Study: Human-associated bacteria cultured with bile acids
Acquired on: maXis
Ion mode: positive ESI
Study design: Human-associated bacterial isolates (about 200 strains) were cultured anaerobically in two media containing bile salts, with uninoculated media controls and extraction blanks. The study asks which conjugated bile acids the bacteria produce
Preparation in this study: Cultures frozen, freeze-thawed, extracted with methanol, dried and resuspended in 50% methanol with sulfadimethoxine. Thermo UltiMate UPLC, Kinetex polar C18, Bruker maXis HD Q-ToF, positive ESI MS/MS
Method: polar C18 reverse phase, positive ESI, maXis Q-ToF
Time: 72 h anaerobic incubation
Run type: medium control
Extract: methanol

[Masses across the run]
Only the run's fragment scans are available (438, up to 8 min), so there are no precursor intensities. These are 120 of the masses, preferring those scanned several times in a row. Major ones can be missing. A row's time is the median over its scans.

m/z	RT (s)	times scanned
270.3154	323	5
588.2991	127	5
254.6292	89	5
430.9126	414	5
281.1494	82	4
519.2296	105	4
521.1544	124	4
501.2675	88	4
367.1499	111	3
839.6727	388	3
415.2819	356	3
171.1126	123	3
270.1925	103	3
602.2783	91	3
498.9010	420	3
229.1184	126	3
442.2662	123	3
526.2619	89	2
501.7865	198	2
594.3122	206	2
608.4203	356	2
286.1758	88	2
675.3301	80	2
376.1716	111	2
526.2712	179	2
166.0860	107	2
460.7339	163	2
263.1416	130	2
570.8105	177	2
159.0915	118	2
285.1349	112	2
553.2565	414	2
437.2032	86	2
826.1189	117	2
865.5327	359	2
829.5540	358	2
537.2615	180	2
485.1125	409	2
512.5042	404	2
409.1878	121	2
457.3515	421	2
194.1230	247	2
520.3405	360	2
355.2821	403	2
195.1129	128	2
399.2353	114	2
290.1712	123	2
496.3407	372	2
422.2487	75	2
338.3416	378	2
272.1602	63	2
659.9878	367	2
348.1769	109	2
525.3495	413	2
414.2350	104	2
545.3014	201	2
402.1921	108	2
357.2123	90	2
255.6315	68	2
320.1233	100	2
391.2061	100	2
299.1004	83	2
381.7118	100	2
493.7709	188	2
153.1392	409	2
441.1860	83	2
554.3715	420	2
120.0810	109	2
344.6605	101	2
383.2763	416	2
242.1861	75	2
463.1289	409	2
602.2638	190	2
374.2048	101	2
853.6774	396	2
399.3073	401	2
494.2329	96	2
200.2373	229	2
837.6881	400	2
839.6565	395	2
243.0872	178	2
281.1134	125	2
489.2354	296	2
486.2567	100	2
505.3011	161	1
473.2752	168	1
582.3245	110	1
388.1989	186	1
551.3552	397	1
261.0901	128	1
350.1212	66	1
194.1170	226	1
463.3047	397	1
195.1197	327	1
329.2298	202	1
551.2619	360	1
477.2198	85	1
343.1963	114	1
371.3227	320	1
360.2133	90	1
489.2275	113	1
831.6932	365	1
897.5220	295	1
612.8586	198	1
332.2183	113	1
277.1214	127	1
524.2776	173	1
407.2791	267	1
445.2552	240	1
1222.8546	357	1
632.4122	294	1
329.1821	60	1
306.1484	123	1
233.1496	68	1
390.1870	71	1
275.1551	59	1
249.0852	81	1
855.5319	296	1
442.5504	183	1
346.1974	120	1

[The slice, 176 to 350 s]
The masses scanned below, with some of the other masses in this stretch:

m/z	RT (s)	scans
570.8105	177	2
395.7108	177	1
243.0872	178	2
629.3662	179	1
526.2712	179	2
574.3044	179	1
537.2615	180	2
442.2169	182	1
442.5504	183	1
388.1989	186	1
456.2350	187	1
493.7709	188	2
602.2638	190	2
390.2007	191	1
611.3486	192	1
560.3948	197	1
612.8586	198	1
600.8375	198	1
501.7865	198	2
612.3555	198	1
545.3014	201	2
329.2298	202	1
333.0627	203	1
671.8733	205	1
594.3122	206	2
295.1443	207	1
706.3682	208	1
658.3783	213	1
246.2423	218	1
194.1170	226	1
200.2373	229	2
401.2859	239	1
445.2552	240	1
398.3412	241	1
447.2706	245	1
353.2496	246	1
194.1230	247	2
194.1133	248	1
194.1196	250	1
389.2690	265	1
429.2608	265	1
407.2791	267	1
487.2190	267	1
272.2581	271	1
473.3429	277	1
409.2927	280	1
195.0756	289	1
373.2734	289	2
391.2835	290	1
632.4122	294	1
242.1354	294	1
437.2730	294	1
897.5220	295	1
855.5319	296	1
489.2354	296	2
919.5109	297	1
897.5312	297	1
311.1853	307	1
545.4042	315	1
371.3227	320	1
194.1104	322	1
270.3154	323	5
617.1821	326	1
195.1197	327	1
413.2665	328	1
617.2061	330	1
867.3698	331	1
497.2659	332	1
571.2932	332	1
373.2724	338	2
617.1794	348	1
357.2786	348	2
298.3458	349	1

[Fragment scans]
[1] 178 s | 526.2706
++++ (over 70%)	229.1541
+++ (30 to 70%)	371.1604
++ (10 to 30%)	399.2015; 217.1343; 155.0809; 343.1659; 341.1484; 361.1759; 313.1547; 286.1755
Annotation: Not annotated.

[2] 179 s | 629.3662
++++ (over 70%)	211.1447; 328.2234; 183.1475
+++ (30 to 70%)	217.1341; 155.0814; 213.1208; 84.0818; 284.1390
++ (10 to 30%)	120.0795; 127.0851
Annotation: Best ion formula, uncertain: C32H49N6O7+. (p = 0.56).
Annotated peaks: 328.2234: C16H30N3O4+; 284.1390: C16H18N3O2+; 217.1341: C13H17N2O+; 213.1208: C8H15N5O2+•; 211.1447: C11H19N2O2+; 155.0814: C7H11N2O2+
Chance of each structure for C32H48N6O7 [M+H]+: CCC(C)C(NC(=O)C1CCCN1C(=O)C(Cc1ccccc1)NC(=O)C1CCCN1C(=O)CN)C(=O)NC(C(=O)O)C(C)C: 0.16; other: 0.84

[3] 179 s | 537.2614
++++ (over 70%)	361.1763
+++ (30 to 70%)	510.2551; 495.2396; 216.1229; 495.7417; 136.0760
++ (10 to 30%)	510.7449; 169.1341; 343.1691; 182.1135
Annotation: Small ions: 169.1341 C9H17N2O+, 136.0760 C8H10NO+.

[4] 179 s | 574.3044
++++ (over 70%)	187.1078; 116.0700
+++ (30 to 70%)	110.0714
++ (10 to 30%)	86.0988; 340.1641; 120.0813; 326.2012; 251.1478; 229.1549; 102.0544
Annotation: Small ions: 120.0813 C8H10N+, 116.0700 C5H10NO2+, 102.0544 C4H8NO2+.

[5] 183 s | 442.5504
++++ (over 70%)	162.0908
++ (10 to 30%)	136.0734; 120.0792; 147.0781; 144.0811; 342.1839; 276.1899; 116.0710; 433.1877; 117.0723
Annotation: Small ions: 144.0811 C10H10N+, 116.0710 C5H10NO2+.

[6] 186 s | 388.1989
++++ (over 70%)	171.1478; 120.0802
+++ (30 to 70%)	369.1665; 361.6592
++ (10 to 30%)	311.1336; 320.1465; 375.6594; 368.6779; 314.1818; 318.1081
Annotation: Small ions: 120.0802 C8H10N+.

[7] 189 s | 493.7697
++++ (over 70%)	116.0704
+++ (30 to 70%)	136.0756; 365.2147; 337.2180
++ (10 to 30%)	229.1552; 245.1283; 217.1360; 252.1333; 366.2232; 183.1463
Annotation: Small ions: 116.0704 C5H10NO2+.

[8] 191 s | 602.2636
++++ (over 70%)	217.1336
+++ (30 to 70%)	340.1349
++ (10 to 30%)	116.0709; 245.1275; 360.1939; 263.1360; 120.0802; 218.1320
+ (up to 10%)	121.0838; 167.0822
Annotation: C29H40N5O7S+; most likely C29H39N5O7S as [M+H]+. No structure assigned. A better scan would help confirm this. (p = 0.93).
Annotated peaks: 263.1360: C9H19N4O5+; 245.1275: C14H17N2O2+; 218.1320: C9H20N3OS+; 217.1336: C13H17N2O+; 167.0822: C8H11N2O2+; 120.0802: C8H10N+; 116.0709: C5H10NO2+
Chance of each structure for C29H39N5O7S [M+H]+: CSCCC(NC(=O)C1CCC(=O)N1)C(=O)N1CCCC1C(=O)NC(Cc1ccccc1)C(=O)N1CCCC1C(=O)O (in silico): 0.20; other: 0.80

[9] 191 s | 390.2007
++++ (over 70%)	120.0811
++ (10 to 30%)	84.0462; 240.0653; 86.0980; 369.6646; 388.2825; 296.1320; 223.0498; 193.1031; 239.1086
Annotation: Small ions: 120.0811 C8H10N+.

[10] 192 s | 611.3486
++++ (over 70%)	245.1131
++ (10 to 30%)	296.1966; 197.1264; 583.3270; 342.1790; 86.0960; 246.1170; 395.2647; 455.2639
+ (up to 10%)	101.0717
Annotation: Small ions: 101.0717 C4H9N2O+, 86.0960 C5H12N+.

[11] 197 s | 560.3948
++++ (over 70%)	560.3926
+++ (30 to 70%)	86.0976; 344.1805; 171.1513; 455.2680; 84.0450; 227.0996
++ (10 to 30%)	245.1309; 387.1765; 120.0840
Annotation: Small ions: 84.0450 C4H6NO+.

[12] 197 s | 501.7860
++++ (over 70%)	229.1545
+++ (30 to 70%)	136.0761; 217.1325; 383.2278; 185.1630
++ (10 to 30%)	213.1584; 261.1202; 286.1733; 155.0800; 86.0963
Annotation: Small ions: 136.0761 C8H10NO+, 86.0963 C5H12N+.

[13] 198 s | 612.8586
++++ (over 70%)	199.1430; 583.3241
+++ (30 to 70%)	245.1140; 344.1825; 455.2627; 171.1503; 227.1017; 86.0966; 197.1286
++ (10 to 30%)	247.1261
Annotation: Small ions: 86.0966 C5H12N+.

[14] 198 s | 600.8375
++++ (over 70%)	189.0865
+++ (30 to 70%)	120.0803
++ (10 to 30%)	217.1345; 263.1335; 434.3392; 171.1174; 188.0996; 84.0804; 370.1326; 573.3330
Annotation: Small ions: 171.1174 C13H15+, 120.0803 C8H10N+, 84.0804 C5H10N+.

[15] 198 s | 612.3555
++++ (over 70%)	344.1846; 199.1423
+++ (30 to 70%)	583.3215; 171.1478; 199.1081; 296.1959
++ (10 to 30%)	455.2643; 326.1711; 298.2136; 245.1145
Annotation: Not annotated.

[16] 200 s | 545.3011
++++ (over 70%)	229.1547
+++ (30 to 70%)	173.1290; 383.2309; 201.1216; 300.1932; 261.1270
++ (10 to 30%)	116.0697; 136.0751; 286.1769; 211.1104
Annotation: Small ions: 116.0697 C5H10NO2+.

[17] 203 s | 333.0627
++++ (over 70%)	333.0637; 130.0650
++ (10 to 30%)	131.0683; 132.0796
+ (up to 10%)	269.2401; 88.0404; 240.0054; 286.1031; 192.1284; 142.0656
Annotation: Tentatively Sulfadimethoxine, COc1cc(NS(=O)(=O)c2ccc(N)cc2)nc(OC)n1 (C12H14N4O4S, [M+Na]+). (p = 0.52). Class: Benzene and substituted derivatives. This ion alone may not settle the call.
Annotated peaks: 333.0637: precursor; 240.0054: C6H7N3NaO4S+ (C6H7N lost); 130.0650: C9H8N+

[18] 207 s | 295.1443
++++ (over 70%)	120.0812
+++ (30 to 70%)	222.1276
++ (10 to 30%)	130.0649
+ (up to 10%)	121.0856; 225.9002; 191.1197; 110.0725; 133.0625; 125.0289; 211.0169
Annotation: C18H19N2O2+; most likely C18H18N2O2 as [M+H]+. No structure assigned. (p = 0.81).
Annotated peaks: 222.1276: C16H16N+ (C2H3NO2 lost); 130.0649: C9H8N+; 120.0812: C8H10N+

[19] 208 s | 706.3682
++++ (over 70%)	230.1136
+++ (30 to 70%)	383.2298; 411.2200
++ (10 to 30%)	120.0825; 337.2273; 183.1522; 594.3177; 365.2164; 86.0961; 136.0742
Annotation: Small ions: 86.0961 C5H12N+.

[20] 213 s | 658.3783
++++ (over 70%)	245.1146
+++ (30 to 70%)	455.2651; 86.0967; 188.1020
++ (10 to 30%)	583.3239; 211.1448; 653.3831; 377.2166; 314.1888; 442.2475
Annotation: Small ions: 86.0967 C5H12N+.

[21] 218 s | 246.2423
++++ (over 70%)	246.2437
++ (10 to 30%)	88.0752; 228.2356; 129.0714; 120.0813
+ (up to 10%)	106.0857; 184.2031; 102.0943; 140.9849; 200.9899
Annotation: Ion formula C14H32NO2+; adduct and structure open.

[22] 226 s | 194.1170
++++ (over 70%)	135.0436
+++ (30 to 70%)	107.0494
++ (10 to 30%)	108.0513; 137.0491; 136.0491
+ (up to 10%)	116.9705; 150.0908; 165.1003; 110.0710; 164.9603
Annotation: Ion formula C11H16NO2+; adduct and structure open. A better scan would help confirm this. (p = 0.98).
Annotated peaks: 150.0908: C9H12NO+ (C2H4O lost); 135.0436: C8H7O2+ (C3H9N lost); 107.0494: C7H7O+ (C4H9NO lost)
Chance of each structure for C11H16NO2 [M]+: (4-carboxyphenyl)methyl-trimethylazanium, C[N+](C)(C)Cc1ccc(C(=O)O)cc1: 0.24; other: 0.76

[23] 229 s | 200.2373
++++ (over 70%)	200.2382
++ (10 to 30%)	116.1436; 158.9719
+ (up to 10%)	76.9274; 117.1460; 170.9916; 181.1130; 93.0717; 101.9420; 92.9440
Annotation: Ion formula C13H30N+; adduct and structure open.

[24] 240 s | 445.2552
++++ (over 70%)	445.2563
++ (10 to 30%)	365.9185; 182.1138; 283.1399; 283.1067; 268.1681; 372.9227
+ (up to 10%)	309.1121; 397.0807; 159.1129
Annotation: Best ion formula, uncertain: C24H38NaO6+. This ion alone may not settle the call.

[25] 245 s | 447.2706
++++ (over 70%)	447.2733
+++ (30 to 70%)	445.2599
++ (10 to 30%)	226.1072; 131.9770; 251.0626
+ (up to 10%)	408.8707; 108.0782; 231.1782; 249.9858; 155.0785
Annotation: Unknown.

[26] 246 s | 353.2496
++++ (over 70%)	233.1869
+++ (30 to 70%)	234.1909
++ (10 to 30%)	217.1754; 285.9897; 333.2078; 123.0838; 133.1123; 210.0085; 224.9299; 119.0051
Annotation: Best ion formula, uncertain: C24H33O2+. A better scan would help confirm this. Much of the strong signal is not assigned to this ion.

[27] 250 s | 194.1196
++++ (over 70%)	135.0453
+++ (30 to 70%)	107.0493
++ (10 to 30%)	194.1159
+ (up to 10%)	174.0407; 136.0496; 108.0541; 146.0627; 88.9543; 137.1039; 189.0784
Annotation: Losses from the precursor: C3H9N to 135.0453. Small ions: 107.0493 C7H7O+.

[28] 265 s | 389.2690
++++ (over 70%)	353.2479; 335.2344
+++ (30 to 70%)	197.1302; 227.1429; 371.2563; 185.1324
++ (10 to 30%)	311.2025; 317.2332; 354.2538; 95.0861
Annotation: Ion formula C24H37O4+; adduct and structure open.

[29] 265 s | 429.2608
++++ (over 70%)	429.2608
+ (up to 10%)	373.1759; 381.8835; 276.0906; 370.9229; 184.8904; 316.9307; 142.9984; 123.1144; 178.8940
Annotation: Best ion formula, uncertain: C24H38NaO5+. A better scan would help confirm this.

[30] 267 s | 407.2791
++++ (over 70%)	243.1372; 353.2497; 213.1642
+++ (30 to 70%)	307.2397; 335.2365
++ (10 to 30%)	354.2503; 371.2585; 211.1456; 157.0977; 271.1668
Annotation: Ion formula C24H39O5+; adduct and structure open. A better scan would help confirm this.

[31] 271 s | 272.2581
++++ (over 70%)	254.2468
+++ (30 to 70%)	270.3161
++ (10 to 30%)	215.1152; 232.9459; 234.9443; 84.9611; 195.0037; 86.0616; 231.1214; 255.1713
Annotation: Ion formula C16H34NO2+; adduct and structure open. Much of the strong signal is not assigned to this ion.

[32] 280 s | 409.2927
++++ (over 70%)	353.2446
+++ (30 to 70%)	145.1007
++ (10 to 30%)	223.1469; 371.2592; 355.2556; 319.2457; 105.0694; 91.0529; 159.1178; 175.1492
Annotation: Best ion formula, uncertain: C24H41O5+. A better scan would help confirm this.

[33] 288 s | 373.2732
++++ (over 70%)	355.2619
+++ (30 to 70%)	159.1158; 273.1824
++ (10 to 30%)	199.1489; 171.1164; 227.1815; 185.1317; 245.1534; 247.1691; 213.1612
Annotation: Ion formula C24H37O3+; adduct and structure open.

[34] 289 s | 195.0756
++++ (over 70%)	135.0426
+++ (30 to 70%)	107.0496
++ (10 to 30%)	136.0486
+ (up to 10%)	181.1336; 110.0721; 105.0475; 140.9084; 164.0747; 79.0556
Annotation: C9H11N2O3+; most likely C9H10N2O3 as [M+H]+. No structure assigned.

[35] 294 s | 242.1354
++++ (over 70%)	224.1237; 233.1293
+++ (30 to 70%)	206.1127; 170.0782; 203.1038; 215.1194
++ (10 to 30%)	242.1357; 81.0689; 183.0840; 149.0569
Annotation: Losses from the precursor: H2O to 224.1237.

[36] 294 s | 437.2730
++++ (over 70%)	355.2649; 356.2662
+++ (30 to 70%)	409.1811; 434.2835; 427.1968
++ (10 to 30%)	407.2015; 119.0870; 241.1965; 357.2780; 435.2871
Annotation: Best ion formula, uncertain: C25H41O4S+. A better scan would help confirm this. Much of the strong signal is not assigned to this ion.

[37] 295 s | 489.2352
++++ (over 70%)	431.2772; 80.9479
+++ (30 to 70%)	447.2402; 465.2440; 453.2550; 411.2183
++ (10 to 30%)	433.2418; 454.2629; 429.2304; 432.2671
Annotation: Unassigned.

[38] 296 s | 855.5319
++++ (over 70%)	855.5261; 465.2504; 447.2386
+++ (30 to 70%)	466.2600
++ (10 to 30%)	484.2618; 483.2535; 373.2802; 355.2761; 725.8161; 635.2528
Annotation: No confident match or formula.

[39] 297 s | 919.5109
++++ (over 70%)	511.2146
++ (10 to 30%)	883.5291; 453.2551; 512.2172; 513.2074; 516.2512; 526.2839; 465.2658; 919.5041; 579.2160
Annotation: No confident match or formula.

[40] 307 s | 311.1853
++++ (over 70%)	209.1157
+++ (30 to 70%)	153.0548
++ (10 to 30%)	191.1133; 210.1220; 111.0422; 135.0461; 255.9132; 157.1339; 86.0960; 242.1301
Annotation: Small ions: 157.1339 C8H17N2O+, 153.0548 C8H9O3+, 86.0960 C5H12N+.

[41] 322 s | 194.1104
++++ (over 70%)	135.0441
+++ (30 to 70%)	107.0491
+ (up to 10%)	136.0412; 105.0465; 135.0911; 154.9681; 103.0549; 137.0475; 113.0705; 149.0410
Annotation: Not annotated.

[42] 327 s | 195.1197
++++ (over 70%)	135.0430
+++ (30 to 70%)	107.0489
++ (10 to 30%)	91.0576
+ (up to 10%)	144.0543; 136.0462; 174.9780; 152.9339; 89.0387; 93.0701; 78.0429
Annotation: Best ion formula, uncertain: C11H16NO2+. What was isolated is the M+1 isotope of that ion. (p = 0.71)

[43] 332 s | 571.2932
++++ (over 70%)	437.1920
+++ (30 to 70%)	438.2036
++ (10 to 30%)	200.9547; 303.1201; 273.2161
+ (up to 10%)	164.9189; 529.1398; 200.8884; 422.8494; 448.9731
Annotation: Best ion formula, uncertain: C32H43O9+. A better scan would help confirm this.

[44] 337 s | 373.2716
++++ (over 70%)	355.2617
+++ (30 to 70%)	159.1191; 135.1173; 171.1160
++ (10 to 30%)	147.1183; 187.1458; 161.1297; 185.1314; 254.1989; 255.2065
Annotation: Ion formula C24H37O3+; adduct and structure open. A better scan would help confirm this. Much of the strong signal is not assigned to this ion.

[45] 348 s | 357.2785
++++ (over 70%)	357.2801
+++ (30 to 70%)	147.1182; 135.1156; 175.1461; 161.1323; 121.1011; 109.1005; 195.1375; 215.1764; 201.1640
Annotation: Ion formula C24H37O2+; adduct and structure open.

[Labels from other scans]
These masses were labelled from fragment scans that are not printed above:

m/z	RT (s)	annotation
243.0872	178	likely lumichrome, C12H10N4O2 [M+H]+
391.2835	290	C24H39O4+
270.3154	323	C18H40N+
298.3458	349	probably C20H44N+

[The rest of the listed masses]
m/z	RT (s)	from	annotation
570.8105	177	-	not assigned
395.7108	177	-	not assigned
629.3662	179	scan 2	tentatively C32H49N6O7+
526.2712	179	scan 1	not assigned
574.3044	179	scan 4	not assigned
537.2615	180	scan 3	not assigned
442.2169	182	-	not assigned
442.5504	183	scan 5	not assigned
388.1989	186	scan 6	not assigned
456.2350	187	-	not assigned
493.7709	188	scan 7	not assigned
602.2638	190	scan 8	probably C29H39N5O7S [M+H]+
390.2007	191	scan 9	not assigned
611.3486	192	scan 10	not assigned
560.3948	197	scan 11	not assigned
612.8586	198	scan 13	not assigned
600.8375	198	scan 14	not assigned
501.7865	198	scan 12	not assigned
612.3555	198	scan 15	not assigned
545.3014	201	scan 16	not assigned
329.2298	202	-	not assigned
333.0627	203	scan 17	tentatively Sulfadimethoxine, C12H14N4O4S [M+Na]+, often an added standard
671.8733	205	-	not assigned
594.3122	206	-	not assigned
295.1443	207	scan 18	probably C18H18N2O2 [M+H]+
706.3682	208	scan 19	not assigned
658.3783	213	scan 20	not assigned
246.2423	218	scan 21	probably C14H32NO2+
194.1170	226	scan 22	probably C11H16NO2+
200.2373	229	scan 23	probably C13H30N+
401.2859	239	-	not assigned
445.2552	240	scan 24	tentatively C24H38NaO6+
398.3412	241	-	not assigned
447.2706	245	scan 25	not assigned
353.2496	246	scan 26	tentatively C24H33O2+ (the spectrum may be mixed)
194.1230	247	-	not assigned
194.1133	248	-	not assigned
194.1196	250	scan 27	not assigned
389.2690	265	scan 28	probably C24H37O4+
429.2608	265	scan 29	tentatively C24H38NaO5+
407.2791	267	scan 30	probably C24H39O5+
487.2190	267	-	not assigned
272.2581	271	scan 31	probably C16H34NO2+ (the spectrum may be mixed)
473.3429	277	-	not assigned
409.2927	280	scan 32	tentatively C24H41O5+
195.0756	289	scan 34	probably C9H10N2O3 [M+H]+
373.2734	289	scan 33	probably C24H37O3+
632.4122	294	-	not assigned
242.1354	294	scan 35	not assigned
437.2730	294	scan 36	tentatively C25H41O4S+ (the spectrum may be mixed)
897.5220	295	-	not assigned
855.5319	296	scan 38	not assigned
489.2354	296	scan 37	not assigned
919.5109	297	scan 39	not assigned
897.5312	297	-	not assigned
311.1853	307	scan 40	not assigned
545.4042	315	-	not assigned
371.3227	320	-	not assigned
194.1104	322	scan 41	not assigned
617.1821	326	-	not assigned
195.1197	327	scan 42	perhaps an isotope peak of C11H16NO2+
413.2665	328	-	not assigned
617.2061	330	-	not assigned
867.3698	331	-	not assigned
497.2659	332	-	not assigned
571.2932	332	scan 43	tentatively C32H43O9+
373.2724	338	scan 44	probably C24H37O3+ (the spectrum may be mixed)
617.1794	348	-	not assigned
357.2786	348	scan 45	probably C24H37O2+